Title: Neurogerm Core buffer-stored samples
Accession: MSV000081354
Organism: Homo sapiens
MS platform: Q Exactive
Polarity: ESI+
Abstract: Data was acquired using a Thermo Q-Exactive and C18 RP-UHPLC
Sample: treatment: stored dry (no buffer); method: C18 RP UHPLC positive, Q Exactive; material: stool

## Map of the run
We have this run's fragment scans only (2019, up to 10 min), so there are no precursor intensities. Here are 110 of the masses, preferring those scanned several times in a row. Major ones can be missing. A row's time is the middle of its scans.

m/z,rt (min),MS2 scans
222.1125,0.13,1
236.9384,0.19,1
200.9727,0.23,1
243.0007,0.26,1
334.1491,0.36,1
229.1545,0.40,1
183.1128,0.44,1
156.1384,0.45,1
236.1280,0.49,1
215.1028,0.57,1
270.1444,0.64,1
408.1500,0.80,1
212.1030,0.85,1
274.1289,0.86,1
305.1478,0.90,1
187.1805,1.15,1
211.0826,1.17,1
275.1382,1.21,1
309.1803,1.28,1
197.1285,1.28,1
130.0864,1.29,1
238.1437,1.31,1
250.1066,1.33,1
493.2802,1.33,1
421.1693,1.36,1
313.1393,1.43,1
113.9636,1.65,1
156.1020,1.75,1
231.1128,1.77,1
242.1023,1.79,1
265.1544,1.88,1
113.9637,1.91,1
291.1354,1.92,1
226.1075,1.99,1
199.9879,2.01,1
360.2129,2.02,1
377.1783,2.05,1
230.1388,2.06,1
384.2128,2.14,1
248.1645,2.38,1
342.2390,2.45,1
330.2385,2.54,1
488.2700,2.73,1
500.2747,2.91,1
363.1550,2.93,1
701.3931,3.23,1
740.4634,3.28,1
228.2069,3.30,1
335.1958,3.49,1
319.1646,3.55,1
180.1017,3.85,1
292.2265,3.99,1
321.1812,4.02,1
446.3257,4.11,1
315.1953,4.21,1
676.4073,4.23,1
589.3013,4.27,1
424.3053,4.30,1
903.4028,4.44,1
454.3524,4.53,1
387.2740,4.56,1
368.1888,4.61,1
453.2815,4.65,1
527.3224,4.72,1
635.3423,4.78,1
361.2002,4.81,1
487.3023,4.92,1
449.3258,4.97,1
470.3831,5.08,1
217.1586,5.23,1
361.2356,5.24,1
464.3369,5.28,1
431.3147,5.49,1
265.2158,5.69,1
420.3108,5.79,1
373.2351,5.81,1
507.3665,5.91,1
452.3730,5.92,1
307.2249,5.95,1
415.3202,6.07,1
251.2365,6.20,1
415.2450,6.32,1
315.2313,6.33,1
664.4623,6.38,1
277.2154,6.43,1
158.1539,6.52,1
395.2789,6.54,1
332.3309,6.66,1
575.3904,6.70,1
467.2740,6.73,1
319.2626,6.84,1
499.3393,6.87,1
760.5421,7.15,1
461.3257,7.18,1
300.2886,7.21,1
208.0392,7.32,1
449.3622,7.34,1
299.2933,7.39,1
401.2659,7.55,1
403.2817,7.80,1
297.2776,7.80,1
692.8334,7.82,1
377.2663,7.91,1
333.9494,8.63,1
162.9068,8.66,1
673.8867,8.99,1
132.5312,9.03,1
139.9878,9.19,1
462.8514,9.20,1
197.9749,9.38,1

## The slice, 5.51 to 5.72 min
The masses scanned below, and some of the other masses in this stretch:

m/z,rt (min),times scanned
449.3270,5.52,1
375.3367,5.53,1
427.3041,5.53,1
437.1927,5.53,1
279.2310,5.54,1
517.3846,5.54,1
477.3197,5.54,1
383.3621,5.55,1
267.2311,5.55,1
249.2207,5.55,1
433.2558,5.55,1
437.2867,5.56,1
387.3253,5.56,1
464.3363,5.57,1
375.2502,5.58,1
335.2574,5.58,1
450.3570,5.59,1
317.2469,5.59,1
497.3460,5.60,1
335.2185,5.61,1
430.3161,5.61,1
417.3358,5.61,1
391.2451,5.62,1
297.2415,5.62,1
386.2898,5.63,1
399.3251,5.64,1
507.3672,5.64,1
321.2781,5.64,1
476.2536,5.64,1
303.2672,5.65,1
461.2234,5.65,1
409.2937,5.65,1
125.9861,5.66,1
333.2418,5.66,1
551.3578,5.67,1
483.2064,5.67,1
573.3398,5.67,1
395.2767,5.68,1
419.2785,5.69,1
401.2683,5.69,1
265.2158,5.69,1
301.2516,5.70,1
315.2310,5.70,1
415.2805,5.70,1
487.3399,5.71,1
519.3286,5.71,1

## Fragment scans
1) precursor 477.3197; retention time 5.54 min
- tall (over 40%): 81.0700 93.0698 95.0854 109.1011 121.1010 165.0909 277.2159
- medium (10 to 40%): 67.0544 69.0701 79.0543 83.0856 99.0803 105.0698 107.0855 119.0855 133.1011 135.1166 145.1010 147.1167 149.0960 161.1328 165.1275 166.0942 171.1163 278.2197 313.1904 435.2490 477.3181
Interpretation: By mass alone: 171.1163 C13H15+, 165.1275 C11H17O+, 161.1328 C12H17+, 147.1167 C11H15+, 145.1010 C11H13+, 135.1166 C10H15+, 133.1011 C10H13+, 121.1010 C9H13+, 119.0855 C9H11+, 109.1011 C8H13+, 107.0855 C8H11+, 105.0698 C8H9+, 95.0854 C7H11+, 93.0698 C7H9+, 83.0856 C6H11+, 81.0700 C6H9+, 79.0543 C6H7+, 69.0701 C5H9+, 67.0544 C5H7+. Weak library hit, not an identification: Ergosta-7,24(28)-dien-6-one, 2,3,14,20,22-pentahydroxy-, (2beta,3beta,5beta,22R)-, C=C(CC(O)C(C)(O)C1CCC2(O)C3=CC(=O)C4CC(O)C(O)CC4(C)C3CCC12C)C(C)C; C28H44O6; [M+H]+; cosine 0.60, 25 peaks.

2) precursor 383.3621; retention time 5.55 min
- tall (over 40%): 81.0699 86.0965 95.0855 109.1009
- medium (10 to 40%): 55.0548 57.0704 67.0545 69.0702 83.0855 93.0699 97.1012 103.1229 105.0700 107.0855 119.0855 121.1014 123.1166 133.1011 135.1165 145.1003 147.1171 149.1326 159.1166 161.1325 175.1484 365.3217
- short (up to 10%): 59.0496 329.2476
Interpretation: Tentative formulas, best first: C23H47N2O2+ 0.58. If right, neutral C23H46N2O2, [M+H]+. If C23H47N2O2+: assigned ions: 175.1484 C13H19+, 161.1325 C12H17+, 159.1166 C12H15+, 149.1326 C11H17+, 147.1171 C11H15+, 145.1003 C11H13+, 135.1165 C10H15+, 133.1011 C10H13+, 123.1166 C9H15+, 121.1014 C9H13+, 119.0855 C9H11+, 109.1009 C8H13+, 107.0855 C8H11+, 105.0700 C8H9+, 103.1229 C5H15N2+, 97.1012 C7H13+, 95.0855 C7H11+, 93.0699 C7H9+, 86.0965 C5H12N+, 83.0855 C6H11+, 81.0699 C6H9+, 69.0702 C5H9+, 67.0545 C5H7+, 59.0496 C3H7O+, 57.0704 C4H9+, 55.0548 C4H7+. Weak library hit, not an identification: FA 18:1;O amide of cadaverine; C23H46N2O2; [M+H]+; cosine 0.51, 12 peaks.

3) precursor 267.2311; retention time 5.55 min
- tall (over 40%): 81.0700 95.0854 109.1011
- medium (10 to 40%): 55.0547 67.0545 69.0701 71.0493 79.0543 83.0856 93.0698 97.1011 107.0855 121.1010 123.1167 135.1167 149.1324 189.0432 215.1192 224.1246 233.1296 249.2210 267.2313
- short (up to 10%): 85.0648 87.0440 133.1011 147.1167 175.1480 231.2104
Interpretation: Ion formula C17H31O2+; adduct and structure open.
Fragment ions: m/z 55.0547 C4H7+; m/z 67.0545 C5H7+; m/z 69.0701 C5H9+; m/z 71.0493 C4H7O+; m/z 79.0543 C6H7+; m/z 81.0700 C6H9+; m/z 83.0856 C6H11+; m/z 85.0648 C5H9O+; m/z 87.0440 C4H7O2+; m/z 93.0698 C7H9+; m/z 95.0854 C7H11+; m/z 97.1011 C7H13+; m/z 107.0855 C8H11+; m/z 109.1011 C8H13+; m/z 121.1010 C9H13+; m/z 123.1167 C9H15+; m/z 133.1011 C10H13+; m/z 135.1167 C10H15+; m/z 149.1324 C11H17+; m/z 231.2104 C17H27+ (2 H2O lost); m/z 249.2210 C17H29O+ (H2O lost); m/z 267.2313 C17H31O2+ (precursor)

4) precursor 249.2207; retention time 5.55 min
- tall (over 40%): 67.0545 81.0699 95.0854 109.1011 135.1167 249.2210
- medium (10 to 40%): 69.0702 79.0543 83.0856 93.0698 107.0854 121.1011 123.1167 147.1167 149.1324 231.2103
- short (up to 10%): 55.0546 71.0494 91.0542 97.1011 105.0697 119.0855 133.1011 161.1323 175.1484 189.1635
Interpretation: Ion formula C17H29O+; adduct and structure open.
Fragment ions: m/z 55.0546 C4H7+; m/z 67.0545 C5H7+; m/z 69.0702 C5H9+; m/z 71.0494 C4H7O+; m/z 79.0543 C6H7+; m/z 81.0699 C6H9+; m/z 83.0856 C6H11+; m/z 91.0542 C7H7+; m/z 93.0698 C7H9+; m/z 95.0854 C7H11+; m/z 97.1011 C7H13+; m/z 105.0697 C8H9+; m/z 107.0854 C8H11+; m/z 109.1011 C8H13+; m/z 119.0855 C9H11+; m/z 121.1011 C9H13+; m/z 123.1167 C9H15+; m/z 133.1011 C10H13+; m/z 135.1167 C10H15+; m/z 147.1167 C11H15+; m/z 149.1324 C11H17+; m/z 161.1323 C12H17+ (C5H12O lost); m/z 175.1484 C13H19+ (C4H10O lost); m/z 189.1635 C14H21+ (C3H8O lost); m/z 231.2103 C17H27+ (H2O lost); m/z 249.2210 C17H29O+ (precursor)

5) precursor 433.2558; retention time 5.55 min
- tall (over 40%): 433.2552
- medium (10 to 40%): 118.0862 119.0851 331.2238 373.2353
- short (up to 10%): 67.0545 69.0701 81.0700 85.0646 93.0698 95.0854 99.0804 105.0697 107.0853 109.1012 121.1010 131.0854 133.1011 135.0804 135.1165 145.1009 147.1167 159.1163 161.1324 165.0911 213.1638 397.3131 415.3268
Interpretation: Mass differences fit C2H4O2 to 373.2353. By mass alone: 161.1324 C12H17+, 159.1163 C12H15+, 147.1167 C11H15+, 145.1009 C11H13+, 135.1165 C10H15+, 133.1011 C10H13+, 131.0854 C10H11+, 121.1010 C9H13+, 119.0851 C9H11+, 118.0862 C5H12NO2+, 109.1012 C8H13+, 107.0853 C8H11+, 105.0697 C8H9+, 95.0854 C7H11+, 93.0698 C7H9+, 81.0700 C6H9+, 69.0701 C5H9+, 67.0545 C5H7+.

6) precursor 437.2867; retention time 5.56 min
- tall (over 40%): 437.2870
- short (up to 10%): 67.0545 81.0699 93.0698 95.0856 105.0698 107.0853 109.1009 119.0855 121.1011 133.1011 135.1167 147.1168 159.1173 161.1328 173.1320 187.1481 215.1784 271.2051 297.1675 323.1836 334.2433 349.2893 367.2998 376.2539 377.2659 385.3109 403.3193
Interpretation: Best ion formula, uncertain: C23H42NaO6+. A better scan would help confirm this.
Fragment ions: m/z 67.0545 C5H7+; m/z 81.0699 C6H9+; m/z 93.0698 C7H9+; m/z 95.0856 C7H11+; m/z 105.0698 C8H9+; m/z 107.0853 C8H11+; m/z 109.1009 C8H13+; m/z 119.0855 C9H11+; m/z 121.1011 C9H13+; m/z 133.1011 C10H13+; m/z 135.1167 C10H15+; m/z 147.1168 C11H15+; m/z 159.1173 C12H15+; m/z 161.1328 C12H17+; m/z 173.1320 C13H17+; m/z 187.1481 C14H19+; m/z 215.1784 C16H23+; m/z 297.1675 C14H26NaO5+; m/z 323.1836 C16H28NaO5+; m/z 377.2659 C21H38NaO4+ (C2H4O2 lost); m/z 437.2870 C23H42NaO6+ (precursor)

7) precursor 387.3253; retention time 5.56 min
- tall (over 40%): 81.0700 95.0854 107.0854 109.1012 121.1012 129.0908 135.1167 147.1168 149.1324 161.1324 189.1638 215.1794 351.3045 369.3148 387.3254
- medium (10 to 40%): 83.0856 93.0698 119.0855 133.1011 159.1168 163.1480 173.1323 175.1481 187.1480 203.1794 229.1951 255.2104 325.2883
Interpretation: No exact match. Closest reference: 24(S)-hydroxycholesterol, CC(C)C(O)CCC(C)C1CCC2C3CC=C4CC(O)CCC4(C)C3CCC12C ([M+H-H2O]+ 385.3465), shifted by +1.9793 (+O -CH2). That gives C26H43O2+. The link is tentative.
Fragment ions: m/z 81.0700 C6H9+; m/z 83.0856 C6H11+; m/z 93.0698 C7H9+; m/z 95.0854 C7H11+; m/z 107.0854 C8H11+; m/z 109.1012 C8H13+; m/z 119.0855 C9H11+; m/z 121.1012 C9H13+; m/z 129.0908 C7H13O2+; m/z 133.1011 C10H13+; m/z 135.1167 C10H15+; m/z 147.1168 C11H15+; m/z 149.1324 C11H17+; m/z 159.1168 C12H15+; m/z 161.1324 C12H17+; m/z 163.1480 C12H19+; m/z 173.1323 C13H17+; m/z 175.1481 C13H19+; m/z 187.1480 C14H19+; m/z 189.1638 C14H21+; m/z 203.1794 C15H23+; m/z 215.1794 C16H23+; m/z 229.1951 C17H25+; m/z 255.2104 C19H27+; m/z 369.3148 C26H41O+ (H2O lost); m/z 387.3254 C26H43O2+ (precursor)

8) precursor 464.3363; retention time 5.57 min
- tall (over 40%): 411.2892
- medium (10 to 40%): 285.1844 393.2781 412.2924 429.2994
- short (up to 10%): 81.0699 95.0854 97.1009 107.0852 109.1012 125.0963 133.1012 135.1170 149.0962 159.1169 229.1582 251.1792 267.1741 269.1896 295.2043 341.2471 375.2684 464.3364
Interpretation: Ion C27H46NO5+, likely [M+NH4]+ of C27H42O5; structure open. Class: Steroids and steroid derivatives.
Fragment ions: m/z 81.0699 C6H9+; m/z 95.0854 C7H11+; m/z 97.1009 C7H13+; m/z 107.0852 C8H11+; m/z 109.1012 C8H13+; m/z 125.0963 C8H13O+; m/z 133.1012 C10H13+; m/z 135.1170 C10H15+; m/z 149.0962 C10H13O+; m/z 159.1169 C12H15+; m/z 229.1582 C16H21O+; m/z 251.1792 C19H23+; m/z 375.2684 C27H35O+; m/z 393.2781 C27H37O2+; m/z 411.2892 C27H39O3+ (2 H2O + NH3 lost); m/z 429.2994 C27H41O4+ (H2O + NH3 lost); m/z 464.3364 C27H46NO5+ (precursor)

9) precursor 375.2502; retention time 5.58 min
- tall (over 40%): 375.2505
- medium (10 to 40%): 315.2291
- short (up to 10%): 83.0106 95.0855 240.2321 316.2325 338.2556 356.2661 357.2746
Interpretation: Ion C21H36NaO4+, likely [M+Na]+ of C21H36O4; structure open.
Fragment ions: m/z 83.0106 C2H4NaO2+; m/z 95.0855 C7H11+; m/z 315.2291 C19H32NaO2+ (C2H4O2 lost); m/z 375.2505 C21H36NaO4+ (precursor)

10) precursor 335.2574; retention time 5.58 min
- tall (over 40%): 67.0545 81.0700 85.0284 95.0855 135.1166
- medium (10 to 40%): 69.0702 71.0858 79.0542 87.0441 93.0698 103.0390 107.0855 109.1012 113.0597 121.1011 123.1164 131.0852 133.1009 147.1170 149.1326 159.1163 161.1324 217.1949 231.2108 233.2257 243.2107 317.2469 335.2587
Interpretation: Ion formula C21H35O3+; adduct and structure open.
Fragment ions: m/z 67.0545 C5H7+; m/z 69.0702 C5H9+; m/z 71.0858 C5H11+; m/z 79.0542 C6H7+; m/z 81.0700 C6H9+; m/z 85.0284 C4H5O2+; m/z 87.0441 C4H7O2+; m/z 93.0698 C7H9+; m/z 95.0855 C7H11+; m/z 103.0390 C4H7O3+; m/z 107.0855 C8H11+; m/z 109.1012 C8H13+; m/z 113.0597 C6H9O2+; m/z 121.1011 C9H13+; m/z 123.1164 C9H15+; m/z 131.0852 C10H11+; m/z 133.1009 C10H13+; m/z 135.1166 C10H15+; m/z 147.1170 C11H15+; m/z 149.1326 C11H17+; m/z 159.1163 C12H15+; m/z 161.1324 C12H17+; m/z 217.1949 C16H25+; m/z 231.2108 C17H27+; m/z 233.2257 C17H29+; m/z 243.2107 C18H27+ (C3H8O3 lost); m/z 317.2469 C21H33O2+ (H2O lost); m/z 335.2587 C21H35O3+ (precursor)

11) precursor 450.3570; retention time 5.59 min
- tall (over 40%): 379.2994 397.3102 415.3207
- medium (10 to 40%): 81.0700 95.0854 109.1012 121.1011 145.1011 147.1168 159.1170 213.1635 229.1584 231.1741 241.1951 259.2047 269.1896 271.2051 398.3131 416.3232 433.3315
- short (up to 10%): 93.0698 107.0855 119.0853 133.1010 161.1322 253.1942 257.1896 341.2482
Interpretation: Level 3: related to the [M+NH4]+ ion of trihydroxycholestanoic acid, CC(CCCC(C)C1CCC2C3C(O)CC4CC(O)CCC4(C)C3CC(O)C12C)C(=O)O, with -H2O (-18.0106 Da). Ion formula C27H48NO4+. The scaffold is a hypothesis.
Fragment ions: m/z 81.0700 C6H9+; m/z 93.0698 C7H9+; m/z 95.0854 C7H11+; m/z 107.0855 C8H11+; m/z 109.1012 C8H13+; m/z 119.0853 C9H11+; m/z 121.1011 C9H13+; m/z 133.1010 C10H13+; m/z 145.1011 C11H13+; m/z 147.1168 C11H15+; m/z 159.1170 C12H15+; m/z 161.1322 C12H17+; m/z 213.1635 C16H21+; m/z 241.1951 C18H25+; m/z 379.2994 C27H39O+; m/z 397.3102 C27H41O2+ (2 H2O + NH3 lost); m/z 415.3207 C27H43O3+ (H2O + NH3 lost); m/z 433.3315 C27H45O4+ (NH3 lost)

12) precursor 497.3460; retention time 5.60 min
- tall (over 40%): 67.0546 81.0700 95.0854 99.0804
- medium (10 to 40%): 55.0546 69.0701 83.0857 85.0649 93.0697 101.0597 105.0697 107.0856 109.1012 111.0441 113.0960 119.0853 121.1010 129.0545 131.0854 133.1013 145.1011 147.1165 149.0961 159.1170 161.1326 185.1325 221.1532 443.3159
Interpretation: Best ion formula, uncertain: C28H49O7+. Another ion of the same compound would help confirm this.
Fragment ions: m/z 55.0546 C4H7+; m/z 67.0546 C5H7+; m/z 69.0701 C5H9+; m/z 81.0700 C6H9+; m/z 83.0857 C6H11+; m/z 85.0649 C5H9O+; m/z 93.0697 C7H9+; m/z 95.0854 C7H11+; m/z 99.0804 C6H11O+; m/z 101.0597 C5H9O2+; m/z 105.0697 C8H9+; m/z 107.0856 C8H11+; m/z 109.1012 C8H13+; m/z 111.0441 C6H7O2+; m/z 113.0960 C7H13O+; m/z 119.0853 C9H11+; m/z 121.1010 C9H13+; m/z 129.0545 C6H9O3+; m/z 131.0854 C10H11+; m/z 133.1013 C10H13+; m/z 145.1011 C11H13+; m/z 147.1165 C11H15+; m/z 149.0961 C10H13O+; m/z 159.1170 C12H15+; m/z 161.1326 C12H17+; m/z 185.1325 C14H17+; m/z 221.1532 C14H21O2+; m/z 443.3159 C28H43O4+ (3 H2O lost)

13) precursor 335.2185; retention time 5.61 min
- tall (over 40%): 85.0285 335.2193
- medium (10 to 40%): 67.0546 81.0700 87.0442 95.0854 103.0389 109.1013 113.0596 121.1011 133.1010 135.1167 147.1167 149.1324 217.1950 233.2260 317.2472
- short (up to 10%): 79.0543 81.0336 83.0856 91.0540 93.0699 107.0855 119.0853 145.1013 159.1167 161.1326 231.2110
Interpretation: Ion C18H32NaO4+, likely [M+Na]+ of C18H32O4; structure open.
Fragment ions: m/z 67.0546 C5H7+; m/z 79.0543 C6H7+; m/z 81.0336 C5H5O+; m/z 81.0700 C6H9+; m/z 83.0856 C6H11+; m/z 85.0285 C4H5O2+; m/z 87.0442 C4H7O2+; m/z 91.0540 C7H7+; m/z 93.0699 C7H9+; m/z 95.0854 C7H11+; m/z 103.0389 C4H7O3+; m/z 107.0855 C8H11+; m/z 109.1013 C8H13+; m/z 113.0596 C6H9O2+; m/z 119.0853 C9H11+; m/z 121.1011 C9H13+; m/z 133.1010 C10H13+; m/z 135.1167 C10H15+; m/z 145.1013 C11H13+; m/z 147.1167 C11H15+; m/z 149.1324 C11H17+; m/z 159.1167 C12H15+; m/z 161.1326 C12H17+; m/z 217.1950 C16H25+; m/z 231.2110 C17H27+; m/z 233.2260 C17H29+; m/z 335.2193 C18H32NaO4+ (precursor)

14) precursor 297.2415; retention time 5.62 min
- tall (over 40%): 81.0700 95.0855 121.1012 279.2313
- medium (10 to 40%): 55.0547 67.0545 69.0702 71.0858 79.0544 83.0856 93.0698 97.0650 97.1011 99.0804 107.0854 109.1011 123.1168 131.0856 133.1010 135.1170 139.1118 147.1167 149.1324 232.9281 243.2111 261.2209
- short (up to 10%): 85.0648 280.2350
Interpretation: A weak lead: FA 18:1;O2, C18H34O4, [M+H-H2O]+.
Fragment ions: m/z 55.0547 C4H7+; m/z 67.0545 C5H7+; m/z 69.0702 C5H9+; m/z 71.0858 C5H11+; m/z 79.0544 C6H7+; m/z 81.0700 C6H9+; m/z 83.0856 C6H11+; m/z 85.0648 C5H9O+; m/z 93.0698 C7H9+; m/z 95.0855 C7H11+; m/z 97.0650 C6H9O+; m/z 97.1011 C7H13+; m/z 99.0804 C6H11O+; m/z 107.0854 C8H11+; m/z 109.1011 C8H13+; m/z 121.1012 C9H13+; m/z 123.1168 C9H15+; m/z 131.0856 C10H11+; m/z 133.1010 C10H13+; m/z 135.1170 C10H15+; m/z 139.1118 C9H15O+; m/z 147.1167 C11H15+; m/z 149.1324 C11H17+; m/z 243.2111 C18H27+ (3 H2O lost); m/z 261.2209 C18H29O+ (2 H2O lost); m/z 279.2313 C18H31O2+ (H2O lost)

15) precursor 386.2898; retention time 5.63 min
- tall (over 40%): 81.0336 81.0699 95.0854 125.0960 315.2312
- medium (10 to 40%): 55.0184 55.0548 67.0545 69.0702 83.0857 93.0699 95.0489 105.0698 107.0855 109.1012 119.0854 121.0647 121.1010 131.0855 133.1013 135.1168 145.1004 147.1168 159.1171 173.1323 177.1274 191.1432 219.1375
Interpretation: Ion C21H40NO5+, likely [M+NH4]+ of C21H36O5; structure open.
Fragment ions: m/z 55.0184 C3H3O+; m/z 55.0548 C4H7+; m/z 67.0545 C5H7+; m/z 69.0702 C5H9+; m/z 81.0336 C5H5O+; m/z 81.0699 C6H9+; m/z 83.0857 C6H11+; m/z 93.0699 C7H9+; m/z 95.0489 C6H7O+; m/z 95.0854 C7H11+; m/z 105.0698 C8H9+; m/z 107.0855 C8H11+; m/z 109.1012 C8H13+; m/z 119.0854 C9H11+; m/z 121.0647 C8H9O+; m/z 121.1010 C9H13+; m/z 125.0960 C8H13O+; m/z 131.0855 C10H11+; m/z 133.1013 C10H13+; m/z 135.1168 C10H15+; m/z 145.1004 C11H13+; m/z 147.1168 C11H15+; m/z 159.1171 C12H15+; m/z 173.1323 C13H17+; m/z 177.1274 C12H17O+; m/z 191.1432 C13H19O+; m/z 315.2312 C21H31O2+

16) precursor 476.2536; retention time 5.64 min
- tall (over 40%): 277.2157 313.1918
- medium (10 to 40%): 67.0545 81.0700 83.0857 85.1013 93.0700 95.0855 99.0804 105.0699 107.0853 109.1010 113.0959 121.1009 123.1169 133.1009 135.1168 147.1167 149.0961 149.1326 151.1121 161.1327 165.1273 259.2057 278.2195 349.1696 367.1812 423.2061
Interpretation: By mass alone: 161.1327 C12H17+, 151.1121 C10H15O+, 149.1326 C11H17+, 147.1167 C11H15+, 135.1168 C10H15+, 133.1009 C10H13+, 123.1169 C9H15+, 121.1009 C9H13+, 109.1010 C8H13+, 107.0853 C8H11+, 105.0699 C8H9+, 95.0855 C7H11+, 93.0700 C7H9+, 85.1013 C6H13+, 83.0857 C6H11+, 81.0700 C6H9+, 67.0545 C5H7+. Tentative formulas, best first: C28H34N3O4+ 0.15.

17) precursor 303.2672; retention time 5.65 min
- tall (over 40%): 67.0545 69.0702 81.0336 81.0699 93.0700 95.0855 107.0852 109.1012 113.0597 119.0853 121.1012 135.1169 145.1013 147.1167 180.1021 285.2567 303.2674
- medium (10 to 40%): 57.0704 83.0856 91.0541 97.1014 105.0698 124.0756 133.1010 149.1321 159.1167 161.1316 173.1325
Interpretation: Ion formula C21H35O+; adduct and structure open.
Fragment ions: m/z 57.0704 C4H9+; m/z 67.0545 C5H7+; m/z 69.0702 C5H9+; m/z 81.0336 C5H5O+; m/z 81.0699 C6H9+; m/z 83.0856 C6H11+; m/z 91.0541 C7H7+; m/z 93.0700 C7H9+; m/z 95.0855 C7H11+; m/z 97.1014 C7H13+; m/z 105.0698 C8H9+; m/z 107.0852 C8H11+; m/z 109.1012 C8H13+; m/z 119.0853 C9H11+; m/z 121.1012 C9H13+; m/z 133.1010 C10H13+; m/z 135.1169 C10H15+; m/z 145.1013 C11H13+; m/z 147.1167 C11H15+; m/z 149.1321 C11H17+; m/z 159.1167 C12H15+; m/z 161.1316 C12H17+; m/z 173.1325 C13H17+; m/z 285.2567 C21H33+ (H2O lost); m/z 303.2674 C21H35O+ (precursor)

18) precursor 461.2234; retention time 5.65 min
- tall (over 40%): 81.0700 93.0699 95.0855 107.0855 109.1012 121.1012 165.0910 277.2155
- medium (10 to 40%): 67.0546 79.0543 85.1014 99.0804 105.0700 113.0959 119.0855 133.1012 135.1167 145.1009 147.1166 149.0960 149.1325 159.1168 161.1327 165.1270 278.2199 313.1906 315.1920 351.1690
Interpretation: By mass alone: 161.1327 C12H17+, 159.1168 C12H15+, 149.1325 C11H17+, 147.1166 C11H15+, 145.1009 C11H13+, 135.1167 C10H15+, 133.1012 C10H13+, 121.1012 C9H13+, 119.0855 C9H11+, 109.1012 C8H13+, 107.0855 C8H11+, 105.0700 C8H9+, 95.0855 C7H11+, 93.0699 C7H9+, 85.1014 C6H13+, 81.0700 C6H9+, 79.0543 C6H7+, 67.0546 C5H7+. Tentative formulas, best first: C19H33N4O9+ 0.17.

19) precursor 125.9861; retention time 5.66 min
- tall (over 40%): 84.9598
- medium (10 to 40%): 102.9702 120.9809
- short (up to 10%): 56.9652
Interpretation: Likely calcium adduct ion: CaC3H4NO2+.

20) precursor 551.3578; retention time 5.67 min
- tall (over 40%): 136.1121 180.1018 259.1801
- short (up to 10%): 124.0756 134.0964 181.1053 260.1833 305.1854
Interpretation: By mass alone: 136.1121 C9H14N+, 134.0964 C9H12N+.

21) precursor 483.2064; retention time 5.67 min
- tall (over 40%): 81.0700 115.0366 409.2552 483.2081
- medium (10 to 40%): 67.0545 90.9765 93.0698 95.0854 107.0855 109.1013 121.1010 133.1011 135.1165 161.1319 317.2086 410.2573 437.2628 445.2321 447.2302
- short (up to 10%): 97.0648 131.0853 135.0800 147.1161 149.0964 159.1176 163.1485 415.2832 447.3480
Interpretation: Mass differences fit HCl to 447.2302. By mass alone: 163.1485 C12H19+, 161.1319 C12H17+, 159.1176 C12H15+, 149.0964 C10H13O+, 147.1161 C11H15+, 135.1165 C10H15+, 133.1011 C10H13+, 131.0853 C10H11+, 121.1010 C9H13+, 109.1013 C8H13+, 107.0855 C8H11+, 95.0854 C7H11+, 93.0698 C7H9+, 81.0700 C6H9+, 67.0545 C5H7+.

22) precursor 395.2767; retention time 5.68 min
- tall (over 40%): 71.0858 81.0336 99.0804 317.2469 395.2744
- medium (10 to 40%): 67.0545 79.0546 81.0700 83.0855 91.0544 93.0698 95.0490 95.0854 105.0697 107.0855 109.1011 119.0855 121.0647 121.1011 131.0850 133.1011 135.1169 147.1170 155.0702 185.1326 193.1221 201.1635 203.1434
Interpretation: By mass alone: 147.1170 C11H15+, 135.1169 C10H15+, 133.1011 C10H13+, 131.0850 C10H11+, 121.1011 C9H13+, 119.0855 C9H11+, 109.1011 C8H13+, 107.0855 C8H11+, 105.0697 C8H9+, 95.0854 C7H11+, 93.0698 C7H9+, 91.0544 C7H7+, 83.0855 C6H11+, 81.0700 C6H9+, 81.0336 C5H5O+, 79.0546 C6H7+, 71.0858 C5H11+, 67.0545 C5H7+. Tentative formulas, best first: C23H39O5+ 0.48. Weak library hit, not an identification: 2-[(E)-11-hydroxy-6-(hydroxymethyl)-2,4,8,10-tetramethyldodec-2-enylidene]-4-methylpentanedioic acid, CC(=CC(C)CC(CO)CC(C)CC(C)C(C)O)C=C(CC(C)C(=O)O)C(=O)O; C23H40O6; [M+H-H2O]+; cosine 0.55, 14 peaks. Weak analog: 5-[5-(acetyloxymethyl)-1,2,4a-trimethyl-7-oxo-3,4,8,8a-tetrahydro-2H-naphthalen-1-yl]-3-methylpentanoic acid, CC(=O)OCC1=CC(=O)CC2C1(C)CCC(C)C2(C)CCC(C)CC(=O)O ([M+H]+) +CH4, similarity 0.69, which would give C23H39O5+.

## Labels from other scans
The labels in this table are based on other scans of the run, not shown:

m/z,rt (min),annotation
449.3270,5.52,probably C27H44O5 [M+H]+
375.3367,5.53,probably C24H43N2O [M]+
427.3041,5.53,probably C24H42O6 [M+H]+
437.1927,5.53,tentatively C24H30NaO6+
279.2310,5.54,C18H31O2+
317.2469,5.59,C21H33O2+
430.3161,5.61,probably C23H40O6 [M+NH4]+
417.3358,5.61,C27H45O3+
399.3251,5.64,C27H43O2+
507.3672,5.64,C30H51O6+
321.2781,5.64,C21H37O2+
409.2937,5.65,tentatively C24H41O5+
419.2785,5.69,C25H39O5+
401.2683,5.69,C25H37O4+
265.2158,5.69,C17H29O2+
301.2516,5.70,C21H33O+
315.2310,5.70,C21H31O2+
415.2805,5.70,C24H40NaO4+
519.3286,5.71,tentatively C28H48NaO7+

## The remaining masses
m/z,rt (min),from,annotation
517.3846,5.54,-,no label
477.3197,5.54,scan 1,no label
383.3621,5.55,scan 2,no label
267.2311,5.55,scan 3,C17H31O2+
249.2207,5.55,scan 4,C17H29O+
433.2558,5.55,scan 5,no label
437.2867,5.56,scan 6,tentatively C23H42NaO6+
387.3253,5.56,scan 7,C26H43O2+
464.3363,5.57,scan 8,probably C27H42O5 [M+NH4]+
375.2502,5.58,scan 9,probably C21H36O4 [M+Na]+
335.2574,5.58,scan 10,C21H35O3+
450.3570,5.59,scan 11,C27H48NO4+
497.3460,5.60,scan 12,tentatively C28H49O7+
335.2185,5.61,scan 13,probably C18H32O4 [M+Na]+
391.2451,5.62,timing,probably [M+Na]+ of the molecule that gives 386.2898 (C21H36O5)
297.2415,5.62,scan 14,"tentatively FA 18:1;O2, C18H34O4 [M+H-H2O]+"
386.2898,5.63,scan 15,probably C21H36O5 [M+NH4]+
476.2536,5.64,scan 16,no label
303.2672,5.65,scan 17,C21H35O+
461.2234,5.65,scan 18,no label
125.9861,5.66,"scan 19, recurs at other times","probably a calcium adduct ion (perhaps background, or a peak's tail)"
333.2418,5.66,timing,probably [M+H-2H2O]+ of the molecule that gives 386.2898 (C21H36O5)
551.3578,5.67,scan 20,no label
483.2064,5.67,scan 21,no label
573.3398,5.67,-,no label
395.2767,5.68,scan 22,no label
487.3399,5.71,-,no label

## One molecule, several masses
- At 5.63 min, 3 masses probably come from one molecule, C21H36O5: 386.2898 [M+NH4]+, 391.2451 [M+Na]+ and 333.2418 [M+H-2H2O]+.